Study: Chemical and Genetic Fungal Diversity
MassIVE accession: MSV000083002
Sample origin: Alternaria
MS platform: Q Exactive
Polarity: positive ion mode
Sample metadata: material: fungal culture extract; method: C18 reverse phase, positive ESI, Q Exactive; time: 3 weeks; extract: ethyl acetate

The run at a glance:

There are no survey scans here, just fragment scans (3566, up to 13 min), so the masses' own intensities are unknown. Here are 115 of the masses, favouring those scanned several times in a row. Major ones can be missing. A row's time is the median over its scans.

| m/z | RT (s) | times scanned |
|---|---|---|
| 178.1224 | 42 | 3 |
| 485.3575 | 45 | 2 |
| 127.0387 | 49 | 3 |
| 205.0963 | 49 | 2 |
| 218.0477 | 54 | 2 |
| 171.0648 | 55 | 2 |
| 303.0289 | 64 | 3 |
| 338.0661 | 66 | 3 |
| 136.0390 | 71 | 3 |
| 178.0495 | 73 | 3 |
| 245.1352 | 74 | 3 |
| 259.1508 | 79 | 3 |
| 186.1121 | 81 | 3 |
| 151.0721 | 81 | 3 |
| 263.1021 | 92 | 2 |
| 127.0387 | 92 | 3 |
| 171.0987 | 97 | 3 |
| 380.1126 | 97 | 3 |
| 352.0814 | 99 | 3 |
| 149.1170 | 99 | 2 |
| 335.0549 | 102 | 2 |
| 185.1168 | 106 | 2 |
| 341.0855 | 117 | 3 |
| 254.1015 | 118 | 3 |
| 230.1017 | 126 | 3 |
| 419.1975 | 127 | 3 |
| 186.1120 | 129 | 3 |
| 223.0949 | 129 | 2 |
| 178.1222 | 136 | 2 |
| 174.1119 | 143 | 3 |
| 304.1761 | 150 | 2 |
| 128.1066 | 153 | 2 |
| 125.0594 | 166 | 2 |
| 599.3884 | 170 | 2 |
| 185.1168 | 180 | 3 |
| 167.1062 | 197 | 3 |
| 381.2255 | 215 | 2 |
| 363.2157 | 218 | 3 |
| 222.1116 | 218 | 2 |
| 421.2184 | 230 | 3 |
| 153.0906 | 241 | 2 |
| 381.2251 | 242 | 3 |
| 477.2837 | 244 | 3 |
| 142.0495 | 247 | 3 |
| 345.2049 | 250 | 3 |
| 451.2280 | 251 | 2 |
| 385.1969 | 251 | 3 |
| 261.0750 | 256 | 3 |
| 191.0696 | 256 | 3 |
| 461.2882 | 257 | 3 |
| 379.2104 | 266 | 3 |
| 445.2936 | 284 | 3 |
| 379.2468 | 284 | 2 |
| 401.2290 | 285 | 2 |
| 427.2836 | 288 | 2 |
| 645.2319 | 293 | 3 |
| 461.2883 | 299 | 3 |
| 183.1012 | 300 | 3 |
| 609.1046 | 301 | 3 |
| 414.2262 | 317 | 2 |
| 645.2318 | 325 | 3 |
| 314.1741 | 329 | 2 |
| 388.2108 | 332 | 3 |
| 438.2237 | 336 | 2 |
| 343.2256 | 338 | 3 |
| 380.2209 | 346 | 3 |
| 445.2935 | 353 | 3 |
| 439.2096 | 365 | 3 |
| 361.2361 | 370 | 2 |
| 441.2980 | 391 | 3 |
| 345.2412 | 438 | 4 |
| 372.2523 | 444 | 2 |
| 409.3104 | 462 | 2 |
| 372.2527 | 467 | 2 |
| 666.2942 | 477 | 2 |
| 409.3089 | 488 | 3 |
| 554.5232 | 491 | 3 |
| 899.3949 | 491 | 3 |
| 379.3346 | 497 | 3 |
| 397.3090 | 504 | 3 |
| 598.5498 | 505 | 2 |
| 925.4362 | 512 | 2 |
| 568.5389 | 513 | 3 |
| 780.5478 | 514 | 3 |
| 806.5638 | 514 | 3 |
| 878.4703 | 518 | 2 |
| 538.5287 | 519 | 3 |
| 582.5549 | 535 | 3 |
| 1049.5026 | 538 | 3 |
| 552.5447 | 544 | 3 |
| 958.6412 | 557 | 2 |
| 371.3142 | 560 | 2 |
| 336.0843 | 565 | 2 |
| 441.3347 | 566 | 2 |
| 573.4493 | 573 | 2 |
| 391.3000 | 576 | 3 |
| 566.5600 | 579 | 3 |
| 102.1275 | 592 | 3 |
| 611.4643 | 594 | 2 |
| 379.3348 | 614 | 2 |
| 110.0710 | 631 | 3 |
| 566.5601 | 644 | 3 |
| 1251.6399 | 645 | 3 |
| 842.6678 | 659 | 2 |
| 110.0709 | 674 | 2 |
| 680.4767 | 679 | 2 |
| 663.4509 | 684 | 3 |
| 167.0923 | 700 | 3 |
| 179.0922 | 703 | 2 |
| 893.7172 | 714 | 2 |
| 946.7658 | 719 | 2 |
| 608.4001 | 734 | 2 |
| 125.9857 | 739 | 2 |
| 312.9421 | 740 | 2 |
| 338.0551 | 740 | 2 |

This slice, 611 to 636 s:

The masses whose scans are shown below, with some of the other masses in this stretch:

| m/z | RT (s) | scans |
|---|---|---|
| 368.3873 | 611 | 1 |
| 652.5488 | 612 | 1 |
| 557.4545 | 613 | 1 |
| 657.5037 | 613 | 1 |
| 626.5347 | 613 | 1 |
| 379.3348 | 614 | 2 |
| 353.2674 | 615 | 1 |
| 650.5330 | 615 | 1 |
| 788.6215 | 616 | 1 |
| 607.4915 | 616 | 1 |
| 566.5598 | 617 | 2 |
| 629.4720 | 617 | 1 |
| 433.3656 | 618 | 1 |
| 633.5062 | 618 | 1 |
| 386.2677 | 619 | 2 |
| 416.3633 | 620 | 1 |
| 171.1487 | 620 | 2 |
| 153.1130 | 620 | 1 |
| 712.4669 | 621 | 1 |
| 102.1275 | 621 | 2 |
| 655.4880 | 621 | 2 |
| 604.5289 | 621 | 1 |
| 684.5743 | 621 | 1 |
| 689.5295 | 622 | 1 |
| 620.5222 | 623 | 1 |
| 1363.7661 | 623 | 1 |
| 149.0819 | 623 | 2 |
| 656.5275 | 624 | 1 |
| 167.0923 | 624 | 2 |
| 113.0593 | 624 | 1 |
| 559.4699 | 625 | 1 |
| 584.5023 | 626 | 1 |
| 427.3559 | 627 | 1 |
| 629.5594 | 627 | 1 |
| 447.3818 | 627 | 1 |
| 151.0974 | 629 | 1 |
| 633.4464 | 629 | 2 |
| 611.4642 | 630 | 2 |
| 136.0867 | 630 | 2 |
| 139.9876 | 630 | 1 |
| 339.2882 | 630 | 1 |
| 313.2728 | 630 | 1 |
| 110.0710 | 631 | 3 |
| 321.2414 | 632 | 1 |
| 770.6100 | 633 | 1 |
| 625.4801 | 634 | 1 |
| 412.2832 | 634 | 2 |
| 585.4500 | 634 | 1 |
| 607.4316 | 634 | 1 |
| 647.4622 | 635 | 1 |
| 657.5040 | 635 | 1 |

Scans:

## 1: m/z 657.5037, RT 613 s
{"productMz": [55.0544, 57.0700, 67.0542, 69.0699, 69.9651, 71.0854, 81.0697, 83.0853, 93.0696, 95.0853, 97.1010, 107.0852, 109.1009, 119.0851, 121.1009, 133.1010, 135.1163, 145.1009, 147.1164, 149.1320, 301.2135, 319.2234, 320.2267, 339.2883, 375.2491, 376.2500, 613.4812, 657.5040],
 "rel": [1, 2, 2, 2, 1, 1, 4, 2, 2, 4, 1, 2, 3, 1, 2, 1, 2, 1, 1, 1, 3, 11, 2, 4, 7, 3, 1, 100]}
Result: Ion formula probably C39H70NaO6+.
Peak formulas, by exact mass: 657.5040 C39H70NaO6+ precursor; 375.2491 C21H36NaO4+; 339.2883 C21H39O3+; 319.2234 C18H32NaO3+; 301.2135 C18H30NaO2+; 149.1320 C11H17+; 147.1164 C11H15+; 145.1009 C11H13+; 135.1163 C10H15+; 133.1010 C10H13+; 119.0851 C9H11+; 109.1009 C8H13+; 107.0852 C8H11+; 97.1010 C7H13+; 95.0853 C7H11+; 93.0696 C7H9+; 83.0853 C6H11+; 81.0697 C6H9+; 71.0854 C5H11+; 69.0699 C5H9+; 67.0542 C5H7+; 57.0700 C4H9+; 55.0544 C4H7+

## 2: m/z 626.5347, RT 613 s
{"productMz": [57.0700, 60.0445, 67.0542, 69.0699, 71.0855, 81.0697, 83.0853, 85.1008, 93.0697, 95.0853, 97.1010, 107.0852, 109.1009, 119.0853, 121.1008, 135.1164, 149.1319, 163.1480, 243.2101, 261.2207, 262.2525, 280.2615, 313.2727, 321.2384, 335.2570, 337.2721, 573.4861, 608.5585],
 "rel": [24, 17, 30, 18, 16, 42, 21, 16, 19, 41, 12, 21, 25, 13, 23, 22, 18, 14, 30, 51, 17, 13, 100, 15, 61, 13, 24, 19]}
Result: Ion formula probably C37H72NO6+.
Peak formulas, by exact mass: 573.4861 C37H65O4+; 337.2721 C21H37O3+; 335.2570 C21H35O3+; 313.2727 C19H37O3+; 262.2525 C18H32N+; 261.2207 C18H29O+; 243.2101 C18H27+; 163.1480 C12H19+; 149.1319 C11H17+; 135.1164 C10H15+; 119.0853 C9H11+; 109.1009 C8H13+; 107.0852 C8H11+; 97.1010 C7H13+; 95.0853 C7H11+; 93.0697 C7H9+; 85.1008 C6H13+; 83.0853 C6H11+; 81.0697 C6H9+; 71.0855 C5H11+; 69.0699 C5H9+; 67.0542 C5H7+; 57.0700 C4H9+

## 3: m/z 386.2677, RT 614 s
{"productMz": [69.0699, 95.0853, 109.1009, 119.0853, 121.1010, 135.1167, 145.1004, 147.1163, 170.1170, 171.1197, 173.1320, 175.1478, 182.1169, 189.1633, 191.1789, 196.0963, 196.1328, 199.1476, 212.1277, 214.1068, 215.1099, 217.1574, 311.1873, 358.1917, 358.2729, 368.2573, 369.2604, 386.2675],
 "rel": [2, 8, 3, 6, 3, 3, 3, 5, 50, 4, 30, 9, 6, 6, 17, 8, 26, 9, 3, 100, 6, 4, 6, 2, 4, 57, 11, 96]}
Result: C24H36NO3+; most likely C24H35NO3 as [M+H]+. No structure assigned. Estimated probability 0.92.
Peak formulas, by exact mass: 386.2675 C24H36NO3+ precursor; 368.2573 C24H34NO2+; 358.2729 C23H36NO2+; 199.1476 C15H19+; 196.1328 C11H18NO2+; 196.0963 C10H14NO3+; 191.1789 C14H23+; 189.1633 C14H21+; 182.1169 C10H16NO2+; 175.1478 C13H19+; 173.1320 C13H17+; 170.1170 C9H16NO2+; 147.1163 C11H15+; 119.0853 C9H11+; 95.0853 C7H11+

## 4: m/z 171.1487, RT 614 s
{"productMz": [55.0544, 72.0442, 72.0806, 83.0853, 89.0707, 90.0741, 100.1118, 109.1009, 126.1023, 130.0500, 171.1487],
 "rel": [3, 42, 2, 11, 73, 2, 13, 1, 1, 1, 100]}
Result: C9H19N2O+; most likely C9H18N2O as [M+H]+. No structure assigned. Estimated probability 0.89.
Ranked candidates for C9H18N2O [M+H]+: 3-Cyclohexyl-1,1-dimethylurea, CN(C)C(=O)NC1CCCCC1: 0.28; other: 0.72
Peak formulas, by exact mass: 171.1487 C9H19N2O+ precursor; 100.1118 C6H14N+; 89.0707 C3H9N2O+; 83.0853 C6H11+; 72.0442 C3H6NO+; 55.0544 C4H7+

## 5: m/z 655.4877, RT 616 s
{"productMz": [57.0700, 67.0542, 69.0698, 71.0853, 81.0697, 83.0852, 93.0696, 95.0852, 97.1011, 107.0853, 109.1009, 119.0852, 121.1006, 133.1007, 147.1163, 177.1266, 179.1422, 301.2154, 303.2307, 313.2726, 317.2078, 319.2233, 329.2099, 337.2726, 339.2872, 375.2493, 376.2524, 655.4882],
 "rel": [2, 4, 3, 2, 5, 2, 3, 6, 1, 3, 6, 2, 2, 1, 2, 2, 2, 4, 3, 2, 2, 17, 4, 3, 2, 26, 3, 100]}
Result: Ion formula probably C39H68NaO6+.
Peak formulas, by exact mass: 655.4882 C39H68NaO6+ precursor; 375.2493 C21H36NaO4+; 337.2726 C21H37O3+; 329.2099 C21H29O3+; 319.2233 C18H32NaO3+; 317.2078 C18H30NaO3+; 313.2726 C19H37O3+; 303.2307 C20H31O2+; 301.2154 C20H29O2+; 179.1422 C12H19O+; 177.1266 C12H17O+; 147.1163 C11H15+; 133.1007 C10H13+; 119.0852 C9H11+; 109.1009 C8H13+; 107.0853 C8H11+; 97.1011 C7H13+; 95.0852 C7H11+; 93.0696 C7H9+; 83.0852 C6H11+; 81.0697 C6H9+; 71.0853 C5H11+; 69.0698 C5H9+; 67.0542 C5H7+; 57.0700 C4H9+

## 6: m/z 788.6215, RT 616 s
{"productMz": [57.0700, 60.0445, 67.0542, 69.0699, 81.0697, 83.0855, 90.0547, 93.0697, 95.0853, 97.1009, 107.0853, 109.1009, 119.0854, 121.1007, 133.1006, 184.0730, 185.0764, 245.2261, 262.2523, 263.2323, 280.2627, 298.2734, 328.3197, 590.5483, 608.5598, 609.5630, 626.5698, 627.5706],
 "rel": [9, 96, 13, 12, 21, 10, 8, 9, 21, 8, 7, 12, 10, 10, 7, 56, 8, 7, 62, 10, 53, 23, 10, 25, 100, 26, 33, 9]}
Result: Mass differences fit C6H10O5 to 626.5698, C6H12O6 to 608.5598. Fragments with one fitting formula: 133.1006 C10H13+, 119.0854 C9H11+, 109.1009 C8H13+, 107.0853 C8H11+, 97.1009 C7H13+, 95.0853 C7H11+, 93.0697 C7H9+, 90.0547 C3H8NO2+, 83.0855 C6H11+, 81.0697 C6H9+, 69.0699 C5H9+, 67.0542 C5H7+, 60.0445 C2H6NO+, 57.0700 C4H9+.

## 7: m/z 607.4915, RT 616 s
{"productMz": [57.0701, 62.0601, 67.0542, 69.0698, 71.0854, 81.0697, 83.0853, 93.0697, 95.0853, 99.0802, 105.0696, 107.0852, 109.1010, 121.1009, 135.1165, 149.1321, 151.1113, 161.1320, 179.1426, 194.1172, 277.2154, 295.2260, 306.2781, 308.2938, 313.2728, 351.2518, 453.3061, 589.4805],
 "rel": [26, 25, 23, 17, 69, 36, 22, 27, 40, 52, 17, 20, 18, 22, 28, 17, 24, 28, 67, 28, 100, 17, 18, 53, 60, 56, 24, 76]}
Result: Ion formula probably C37H67O6+.
Peak formulas, by exact mass: 589.4805 C37H65O5+; 351.2518 C21H35O4+; 313.2728 C19H37O3+; 295.2260 C18H31O3+; 277.2154 C18H29O2+; 179.1426 C12H19O+; 161.1320 C12H17+; 151.1113 C10H15O+; 149.1321 C11H17+; 135.1165 C10H15+; 109.1010 C8H13+; 107.0852 C8H11+; 105.0696 C8H9+; 99.0802 C6H11O+; 95.0853 C7H11+; 93.0697 C7H9+; 83.0853 C6H11+; 81.0697 C6H9+; 71.0854 C5H11+; 69.0698 C5H9+; 67.0542 C5H7+; 57.0701 C4H9+

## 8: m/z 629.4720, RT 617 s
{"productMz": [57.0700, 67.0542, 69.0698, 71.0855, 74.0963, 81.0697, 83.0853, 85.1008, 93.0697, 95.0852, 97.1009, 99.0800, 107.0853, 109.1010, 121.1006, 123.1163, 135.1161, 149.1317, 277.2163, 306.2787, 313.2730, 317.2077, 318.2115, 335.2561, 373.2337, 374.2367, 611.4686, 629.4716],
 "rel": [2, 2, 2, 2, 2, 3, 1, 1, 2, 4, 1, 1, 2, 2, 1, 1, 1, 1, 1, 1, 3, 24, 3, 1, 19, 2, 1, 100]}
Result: Ion formula probably C37H66NaO6+.
Peak formulas, by exact mass: 629.4716 C37H66NaO6+ precursor; 373.2337 C21H34NaO4+; 317.2077 C18H30NaO3+; 313.2730 C19H37O3+; 277.2163 C18H29O2+; 149.1317 C11H17+; 135.1161 C10H15+; 123.1163 C9H15+; 109.1010 C8H13+; 107.0853 C8H11+; 99.0800 C6H11O+; 95.0852 C7H11+; 93.0697 C7H9+; 85.1008 C6H13+; 83.0853 C6H11+; 81.0697 C6H9+; 71.0855 C5H11+; 69.0698 C5H9+; 67.0542 C5H7+; 57.0700 C4H9+

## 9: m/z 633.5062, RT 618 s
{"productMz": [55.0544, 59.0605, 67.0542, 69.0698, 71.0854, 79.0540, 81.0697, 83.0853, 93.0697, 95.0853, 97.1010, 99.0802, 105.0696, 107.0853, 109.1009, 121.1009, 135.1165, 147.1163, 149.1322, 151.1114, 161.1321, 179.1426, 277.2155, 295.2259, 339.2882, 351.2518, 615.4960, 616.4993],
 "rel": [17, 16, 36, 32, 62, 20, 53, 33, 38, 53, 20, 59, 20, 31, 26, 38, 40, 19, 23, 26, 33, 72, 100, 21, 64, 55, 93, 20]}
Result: Ion formula probably C39H69O6+.
Peak formulas, by exact mass: 615.4960 C39H67O5+; 351.2518 C21H35O4+; 339.2882 C21H39O3+; 295.2259 C18H31O3+; 277.2155 C18H29O2+; 179.1426 C12H19O+; 161.1321 C12H17+; 151.1114 C10H15O+; 149.1322 C11H17+; 147.1163 C11H15+; 135.1165 C10H15+; 109.1009 C8H13+; 107.0853 C8H11+; 105.0696 C8H9+; 99.0802 C6H11O+; 97.1010 C7H13+; 95.0853 C7H11+; 93.0697 C7H9+; 83.0853 C6H11+; 81.0697 C6H9+; 79.0540 C6H7+; 71.0854 C5H11+; 69.0698 C5H9+; 67.0542 C5H7+; 55.0544 C4H7+

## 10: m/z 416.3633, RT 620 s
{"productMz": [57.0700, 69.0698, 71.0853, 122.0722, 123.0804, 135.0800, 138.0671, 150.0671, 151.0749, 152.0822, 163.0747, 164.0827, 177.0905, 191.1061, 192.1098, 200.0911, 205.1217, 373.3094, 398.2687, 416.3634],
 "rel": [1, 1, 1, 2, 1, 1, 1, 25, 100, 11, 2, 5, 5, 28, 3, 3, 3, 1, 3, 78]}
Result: Formula candidates: C24H51NO2P+ 0.09.

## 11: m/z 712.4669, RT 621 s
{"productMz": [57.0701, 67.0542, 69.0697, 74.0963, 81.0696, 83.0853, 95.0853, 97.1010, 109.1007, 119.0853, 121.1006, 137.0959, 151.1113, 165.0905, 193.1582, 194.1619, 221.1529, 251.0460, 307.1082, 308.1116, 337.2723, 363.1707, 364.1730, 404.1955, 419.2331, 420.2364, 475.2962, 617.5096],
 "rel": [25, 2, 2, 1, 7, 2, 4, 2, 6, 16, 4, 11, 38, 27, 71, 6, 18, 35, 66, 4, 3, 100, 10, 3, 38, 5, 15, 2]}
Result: Fragments with one fitting formula: 151.1113 C10H15O+, 137.0959 C9H13O+, 119.0853 C9H11+, 109.1007 C8H13+, 81.0696 C6H9+, 57.0701 C4H9+.

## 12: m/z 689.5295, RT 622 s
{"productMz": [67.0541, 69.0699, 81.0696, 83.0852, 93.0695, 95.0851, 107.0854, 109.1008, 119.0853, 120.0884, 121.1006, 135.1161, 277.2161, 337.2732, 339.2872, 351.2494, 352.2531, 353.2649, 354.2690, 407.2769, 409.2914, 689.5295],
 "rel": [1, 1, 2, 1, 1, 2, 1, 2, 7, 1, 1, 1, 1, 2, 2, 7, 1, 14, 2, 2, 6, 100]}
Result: C40H74NaO7+; most likely C40H74O7 as [M+Na]+. No structure assigned. Estimated probability 0.77.
Peak formulas, by exact mass: 689.5295 C40H74NaO7+ precursor; 409.2914 C22H42NaO5+; 353.2649 C19H38NaO4+; 351.2494 C19H36NaO4+; 337.2732 C21H37O3+; 277.2161 C18H29O2+; 135.1161 C10H15+; 119.0853 C9H11+; 109.1008 C8H13+; 107.0854 C8H11+; 95.0851 C7H11+; 93.0695 C7H9+; 83.0852 C6H11+; 81.0696 C6H9+; 69.0699 C5H9+; 67.0541 C5H7+

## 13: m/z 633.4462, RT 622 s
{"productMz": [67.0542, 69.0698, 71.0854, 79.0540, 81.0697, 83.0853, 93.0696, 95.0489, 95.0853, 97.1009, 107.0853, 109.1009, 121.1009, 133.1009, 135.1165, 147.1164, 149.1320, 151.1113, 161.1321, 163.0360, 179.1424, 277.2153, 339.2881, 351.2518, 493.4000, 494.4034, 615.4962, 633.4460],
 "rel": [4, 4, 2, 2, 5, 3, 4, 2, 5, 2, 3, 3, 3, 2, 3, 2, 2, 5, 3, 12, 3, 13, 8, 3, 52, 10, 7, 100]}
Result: C39H62NaO5+; most likely C39H62O5 as [M+Na]+. No structure assigned. A better scan would help confirm this. Estimated probability 0.71.
Peak formulas, by exact mass: 633.4460 C39H62NaO5+ precursor; 493.4000 C32H54NaO2+; 351.2518 C21H35O4+; 339.2881 C21H39O3+; 277.2153 C18H29O2+; 179.1424 C12H19O+; 163.0360 C7H8NaO3+; 161.1321 C12H17+; 151.1113 C10H15O+; 149.1320 C11H17+; 135.1165 C10H15+; 109.1009 C8H13+; 107.0853 C8H11+; 97.1009 C7H13+; 95.0853 C7H11+; 95.0489 C6H7O+; 93.0696 C7H9+; 83.0853 C6H11+; 81.0697 C6H9+; 79.0540 C6H7+; 71.0854 C5H11+; 69.0698 C5H9+; 67.0542 C5H7+

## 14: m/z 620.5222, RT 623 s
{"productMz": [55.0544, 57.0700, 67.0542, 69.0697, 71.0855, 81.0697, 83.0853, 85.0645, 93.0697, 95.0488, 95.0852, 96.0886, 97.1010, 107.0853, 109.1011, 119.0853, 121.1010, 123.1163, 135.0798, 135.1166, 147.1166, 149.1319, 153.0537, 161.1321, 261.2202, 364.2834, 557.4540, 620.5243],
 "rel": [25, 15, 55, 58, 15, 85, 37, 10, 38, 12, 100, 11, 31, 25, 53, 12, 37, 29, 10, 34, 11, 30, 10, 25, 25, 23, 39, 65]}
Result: Ion formula probably C38H70NO5+. Estimated probability 0.78.
Peak formulas, by exact mass: 620.5243 C38H70NO5+ precursor; 557.4540 C36H61O4+; 364.2834 C22H38NO3+; 261.2202 C18H29O+; 161.1321 C12H17+; 153.0537 C8H9O3+; 149.1319 C11H17+; 147.1166 C11H15+; 135.1166 C10H15+; 135.0798 C9H11O+; 123.1163 C9H15+; 119.0853 C9H11+; 109.1011 C8H13+; 107.0853 C8H11+; 97.1010 C7H13+; 95.0852 C7H11+; 95.0488 C6H7O+; 93.0697 C7H9+; 85.0645 C5H9O+; 83.0853 C6H11+; 81.0697 C6H9+; 71.0855 C5H11+; 69.0697 C5H9+; 67.0542 C5H7+; 57.0700 C4H9+; 55.0544 C4H7+

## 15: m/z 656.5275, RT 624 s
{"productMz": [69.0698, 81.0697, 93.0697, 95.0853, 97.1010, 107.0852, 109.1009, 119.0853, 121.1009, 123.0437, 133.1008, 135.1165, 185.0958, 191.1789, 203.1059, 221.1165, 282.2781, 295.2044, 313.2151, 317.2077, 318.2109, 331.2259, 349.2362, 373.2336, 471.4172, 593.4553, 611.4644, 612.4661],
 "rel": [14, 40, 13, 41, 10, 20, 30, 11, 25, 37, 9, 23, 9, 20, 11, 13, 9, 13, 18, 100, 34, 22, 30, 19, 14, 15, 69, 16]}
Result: Fragments with one fitting formula: 135.1165 C10H15+, 133.1008 C10H13+, 123.0437 C7H7O2+, 119.0853 C9H11+, 109.1009 C8H13+, 107.0852 C8H11+, 97.1010 C7H13+, 95.0853 C7H11+, 93.0697 C7H9+, 81.0697 C6H9+, 69.0698 C5H9+.

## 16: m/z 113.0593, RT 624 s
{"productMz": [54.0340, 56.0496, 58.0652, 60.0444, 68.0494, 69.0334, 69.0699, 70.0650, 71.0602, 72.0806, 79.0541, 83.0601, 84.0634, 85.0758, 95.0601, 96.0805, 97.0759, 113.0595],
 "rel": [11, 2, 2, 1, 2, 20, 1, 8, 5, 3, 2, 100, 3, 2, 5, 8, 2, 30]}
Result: Ion formula C6H9O2+; adduct and structure open. Possibly formed in the source. Some main peaks are unassigned, so the spectrum may be mixed.

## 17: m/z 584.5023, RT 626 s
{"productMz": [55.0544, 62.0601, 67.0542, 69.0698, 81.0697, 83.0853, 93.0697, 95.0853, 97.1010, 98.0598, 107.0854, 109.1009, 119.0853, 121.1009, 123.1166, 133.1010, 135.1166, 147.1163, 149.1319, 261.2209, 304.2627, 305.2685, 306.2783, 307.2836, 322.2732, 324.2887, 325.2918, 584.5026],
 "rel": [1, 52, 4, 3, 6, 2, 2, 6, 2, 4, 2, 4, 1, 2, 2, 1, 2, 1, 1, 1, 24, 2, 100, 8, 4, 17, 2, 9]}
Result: C38H66NO3+; most likely C38H65NO3 as [M+H]+. No structure assigned. Estimated probability 0.71.
Ranked candidates for C38H65NO3 [M+H]+: CCC=CCC=CCC=CCCCCCCCC(=O)OCCNC(=O)CCCCCCCC=CCC=CCCCCC (in silico): 0.10; CCC=CCC=CCC=CCCCCCCCC(=O)N(CCO)C(=O)CCCCCCCC=CCC=CCCCCC (in silico): 0.05; other: 0.85
Peak formulas, by exact mass: 584.5026 C38H66NO3+ precursor; 324.2887 C20H38NO2+; 306.2783 C20H36NO+; 304.2627 C20H34NO+; 95.0853 C7H11+; 81.0697 C6H9+; 62.0601 C2H8NO+

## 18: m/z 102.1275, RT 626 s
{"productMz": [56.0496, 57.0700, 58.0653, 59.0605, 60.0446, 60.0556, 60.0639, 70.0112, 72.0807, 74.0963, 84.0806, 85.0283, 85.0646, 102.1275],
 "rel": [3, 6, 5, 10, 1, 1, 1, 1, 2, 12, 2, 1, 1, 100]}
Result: Tentatively Triethylamine, CCN(CC)CC (C6H15N, [M+H]+). Estimated probability 0.61.
Ranked candidates for C6H15N [M+H]+: Triethylamine, CCN(CC)CC: 0.61; N,N-dimethylbutylamine, CCCCN(C)C: 0.04; hexylamine, CCCCCCN: 0.03; other: 0.32
Peak formulas, by exact mass: 102.1275 C6H16N+ precursor; 74.0963 C4H12N+; 72.0807 C4H10N+; 58.0653 C3H8N+; 57.0700 C4H9+

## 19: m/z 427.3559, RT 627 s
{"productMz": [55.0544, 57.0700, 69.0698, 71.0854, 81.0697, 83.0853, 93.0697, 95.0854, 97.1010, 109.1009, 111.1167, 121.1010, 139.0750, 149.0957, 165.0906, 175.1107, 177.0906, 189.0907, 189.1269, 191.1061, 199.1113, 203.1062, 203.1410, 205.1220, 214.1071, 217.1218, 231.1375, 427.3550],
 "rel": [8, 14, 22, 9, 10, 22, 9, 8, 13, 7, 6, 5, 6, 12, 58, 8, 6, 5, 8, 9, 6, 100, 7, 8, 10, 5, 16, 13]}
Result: Ion formula probably C29H47O2+. Another ion of the same compound would help confirm this. Estimated probability 0.66.
Peak formulas, by exact mass: 427.3550 C29H47O2+ precursor; 231.1375 C15H19O2+; 217.1218 C14H17O2+; 205.1220 C13H17O2+; 203.1062 C13H15O2+; 199.1113 C14H15O+; 191.1061 C12H15O2+; 189.1269 C13H17O+; 189.0907 C12H13O2+; 177.0906 C11H13O2+; 175.1107 C12H15O+; 165.0906 C10H13O2+; 149.0957 C10H13O+; 139.0750 C8H11O2+; 111.1167 C8H15+; 109.1009 C8H13+; 97.1010 C7H13+; 95.0854 C7H11+; 93.0697 C7H9+; 83.0853 C6H11+; 81.0697 C6H9+; 71.0854 C5H11+; 69.0698 C5H9+; 57.0700 C4H9+; 55.0544 C4H7+

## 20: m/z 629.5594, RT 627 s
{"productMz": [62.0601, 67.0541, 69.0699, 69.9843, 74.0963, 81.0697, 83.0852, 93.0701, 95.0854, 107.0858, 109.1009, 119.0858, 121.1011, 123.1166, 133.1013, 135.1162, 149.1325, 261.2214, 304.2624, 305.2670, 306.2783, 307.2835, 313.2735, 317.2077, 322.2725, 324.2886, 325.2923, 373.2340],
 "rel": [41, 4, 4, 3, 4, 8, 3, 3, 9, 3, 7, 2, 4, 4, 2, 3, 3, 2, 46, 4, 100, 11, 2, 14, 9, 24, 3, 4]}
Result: Formula candidates: C40H73N2O3+ 0.88. If C40H73N2O3+: fragments: 324.2886 C20H38NO2+, 322.2725 C20H36NO2+, 306.2783 C20H36NO+, 304.2624 C20H34NO+, 123.1166 C9H15+, 109.1009 C8H13+, 95.0854 C7H11+, 81.0697 C6H9+, 74.0963 C4H12N+, 69.0699 C5H9+, 62.0601 C2H8NO+.

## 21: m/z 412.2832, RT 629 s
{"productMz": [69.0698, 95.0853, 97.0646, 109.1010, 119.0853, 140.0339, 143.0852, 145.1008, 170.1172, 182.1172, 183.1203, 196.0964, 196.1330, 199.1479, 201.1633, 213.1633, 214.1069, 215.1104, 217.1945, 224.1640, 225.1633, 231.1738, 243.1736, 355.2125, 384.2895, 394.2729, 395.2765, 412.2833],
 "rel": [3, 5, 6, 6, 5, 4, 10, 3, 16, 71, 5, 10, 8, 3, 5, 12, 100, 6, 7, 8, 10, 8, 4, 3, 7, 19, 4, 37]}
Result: Ion formula C26H38NO3+; adduct and structure open. Estimated probability 0.99. Likely class: Prenol lipids.
Peak formulas, by exact mass: 412.2833 C26H38NO3+ precursor; 394.2729 C26H36NO2+; 384.2895 C25H38NO2+; 231.1738 C16H23O+; 225.1633 C17H21+; 224.1640 C13H22NO2+; 217.1945 C16H25+; 213.1633 C16H21+; 201.1633 C15H21+; 196.1330 C11H18NO2+; 196.0964 C10H14NO3+; 182.1172 C10H16NO2+; 170.1172 C9H16NO2+; 143.0852 C11H11+; 119.0853 C9H11+; 109.1010 C8H13+; 97.0646 C6H9O+; 95.0853 C7H11+

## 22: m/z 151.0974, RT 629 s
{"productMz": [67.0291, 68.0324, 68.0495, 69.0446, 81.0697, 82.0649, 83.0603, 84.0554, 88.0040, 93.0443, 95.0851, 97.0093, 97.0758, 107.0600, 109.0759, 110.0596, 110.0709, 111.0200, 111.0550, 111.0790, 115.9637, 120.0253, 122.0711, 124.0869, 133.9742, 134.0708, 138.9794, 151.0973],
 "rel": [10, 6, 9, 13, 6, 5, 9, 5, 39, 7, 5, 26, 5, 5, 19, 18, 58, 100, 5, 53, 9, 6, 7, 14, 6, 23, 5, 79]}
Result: Ion formula probably C7H11N4+. Estimated probability 0.58.
Peak formulas, by exact mass: 151.0973 C7H11N4+ precursor; 134.0708 C7H8N3+; 124.0869 C6H10N3+; 122.0711 C6H8N3+; 110.0709 C5H8N3+; 109.0759 C6H9N2+; 107.0600 C6H7N2+; 97.0758 C5H9N2+; 93.0443 C5H5N2+; 84.0554 C3H6N3+; 83.0603 C4H7N2+; 82.0649 C5H8N+; 69.0446 C3H5N2+; 68.0495 C4H6N+; 67.0291 C3H3N2+

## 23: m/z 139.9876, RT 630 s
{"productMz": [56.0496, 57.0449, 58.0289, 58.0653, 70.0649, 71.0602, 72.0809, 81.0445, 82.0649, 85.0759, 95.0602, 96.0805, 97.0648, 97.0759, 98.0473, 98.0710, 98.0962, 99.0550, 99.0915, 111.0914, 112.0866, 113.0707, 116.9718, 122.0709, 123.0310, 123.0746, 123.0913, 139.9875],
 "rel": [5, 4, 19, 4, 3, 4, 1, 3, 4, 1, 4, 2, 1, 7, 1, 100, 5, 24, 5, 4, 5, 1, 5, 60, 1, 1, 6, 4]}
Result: Unknown.

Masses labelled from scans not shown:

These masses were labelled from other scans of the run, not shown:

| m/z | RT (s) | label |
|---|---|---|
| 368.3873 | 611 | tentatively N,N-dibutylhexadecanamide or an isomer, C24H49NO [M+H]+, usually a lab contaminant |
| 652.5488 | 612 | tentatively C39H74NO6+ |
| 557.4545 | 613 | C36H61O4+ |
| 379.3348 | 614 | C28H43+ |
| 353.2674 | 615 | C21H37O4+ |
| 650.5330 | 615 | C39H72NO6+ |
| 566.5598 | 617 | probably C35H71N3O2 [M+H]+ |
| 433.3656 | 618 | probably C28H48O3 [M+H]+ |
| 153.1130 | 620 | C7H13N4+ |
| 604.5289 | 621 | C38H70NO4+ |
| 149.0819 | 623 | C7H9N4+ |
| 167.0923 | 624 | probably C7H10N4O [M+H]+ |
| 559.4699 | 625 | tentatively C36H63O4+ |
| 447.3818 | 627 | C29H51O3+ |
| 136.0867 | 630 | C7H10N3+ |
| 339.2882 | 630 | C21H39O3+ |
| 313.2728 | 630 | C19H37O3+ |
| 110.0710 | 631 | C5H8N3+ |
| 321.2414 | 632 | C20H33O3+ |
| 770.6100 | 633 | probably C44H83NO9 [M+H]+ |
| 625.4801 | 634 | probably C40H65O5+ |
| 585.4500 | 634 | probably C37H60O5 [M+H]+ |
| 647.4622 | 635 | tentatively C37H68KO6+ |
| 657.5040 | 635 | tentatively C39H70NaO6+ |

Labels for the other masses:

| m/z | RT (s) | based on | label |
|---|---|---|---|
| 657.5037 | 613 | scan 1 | tentatively C39H70NaO6+ |
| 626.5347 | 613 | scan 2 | tentatively C37H72NO6+ |
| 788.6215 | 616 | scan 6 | unlabelled |
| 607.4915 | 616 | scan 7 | tentatively C37H67O6+ |
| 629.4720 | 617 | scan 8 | tentatively C37H66NaO6+ |
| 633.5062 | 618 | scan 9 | tentatively C39H69O6+ |
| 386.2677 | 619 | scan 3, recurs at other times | probably C24H35NO3 [M+H]+ (perhaps background, or a peak's tail) |
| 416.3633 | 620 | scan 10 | unlabelled |
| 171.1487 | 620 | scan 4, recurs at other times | probably C9H18N2O [M+H]+ (perhaps background, or a peak's tail) |
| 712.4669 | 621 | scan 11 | unlabelled |
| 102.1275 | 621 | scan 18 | tentatively Triethylamine, C6H15N [M+H]+, usually a lab contaminant |
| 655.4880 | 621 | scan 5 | tentatively C39H68NaO6+ |
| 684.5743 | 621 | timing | probably [M+NH4]+ of the molecule that gives 689.5295 (C40H74O7) |
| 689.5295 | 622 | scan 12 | probably C40H74O7 [M+Na]+ |
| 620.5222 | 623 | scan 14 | tentatively C38H70NO5+ |
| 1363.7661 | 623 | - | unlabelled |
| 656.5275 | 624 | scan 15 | unlabelled |
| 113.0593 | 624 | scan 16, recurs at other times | probably C6H9O2+ (the spectrum may be mixed) (perhaps background, or a peak's tail) |
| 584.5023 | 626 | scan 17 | probably C38H65NO3 [M+H]+ |
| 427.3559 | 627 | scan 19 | tentatively C29H47O2+ |
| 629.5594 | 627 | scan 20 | unlabelled |
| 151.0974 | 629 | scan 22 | tentatively C7H11N4+ |
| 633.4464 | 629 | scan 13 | probably C39H62O5 [M+Na]+ |
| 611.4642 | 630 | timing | probably [M+H]+ of the molecule that gives 633.4464 (C39H62O5) |
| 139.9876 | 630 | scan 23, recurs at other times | unlabelled (perhaps background, or a peak's tail) |
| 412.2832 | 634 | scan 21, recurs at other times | C26H38NO3+ (perhaps background, or a peak's tail) |
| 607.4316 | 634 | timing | probably [M+Na]+ of the molecule that gives 585.4500 (C37H60O5) |

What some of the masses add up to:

- At 622 s, 2 masses probably come from one molecule, C40H74O7: 689.5295 [M+Na]+ and 684.5743 [M+NH4]+.
- At 629 s, 2 masses probably come from one molecule, C39H62O5: 633.4464 [M+Na]+ and 611.4642 [M+H]+.
- At 634 s, 2 masses probably come from one molecule, C37H60O5: 585.4500 [M+H]+ and 607.4316 [M+Na]+.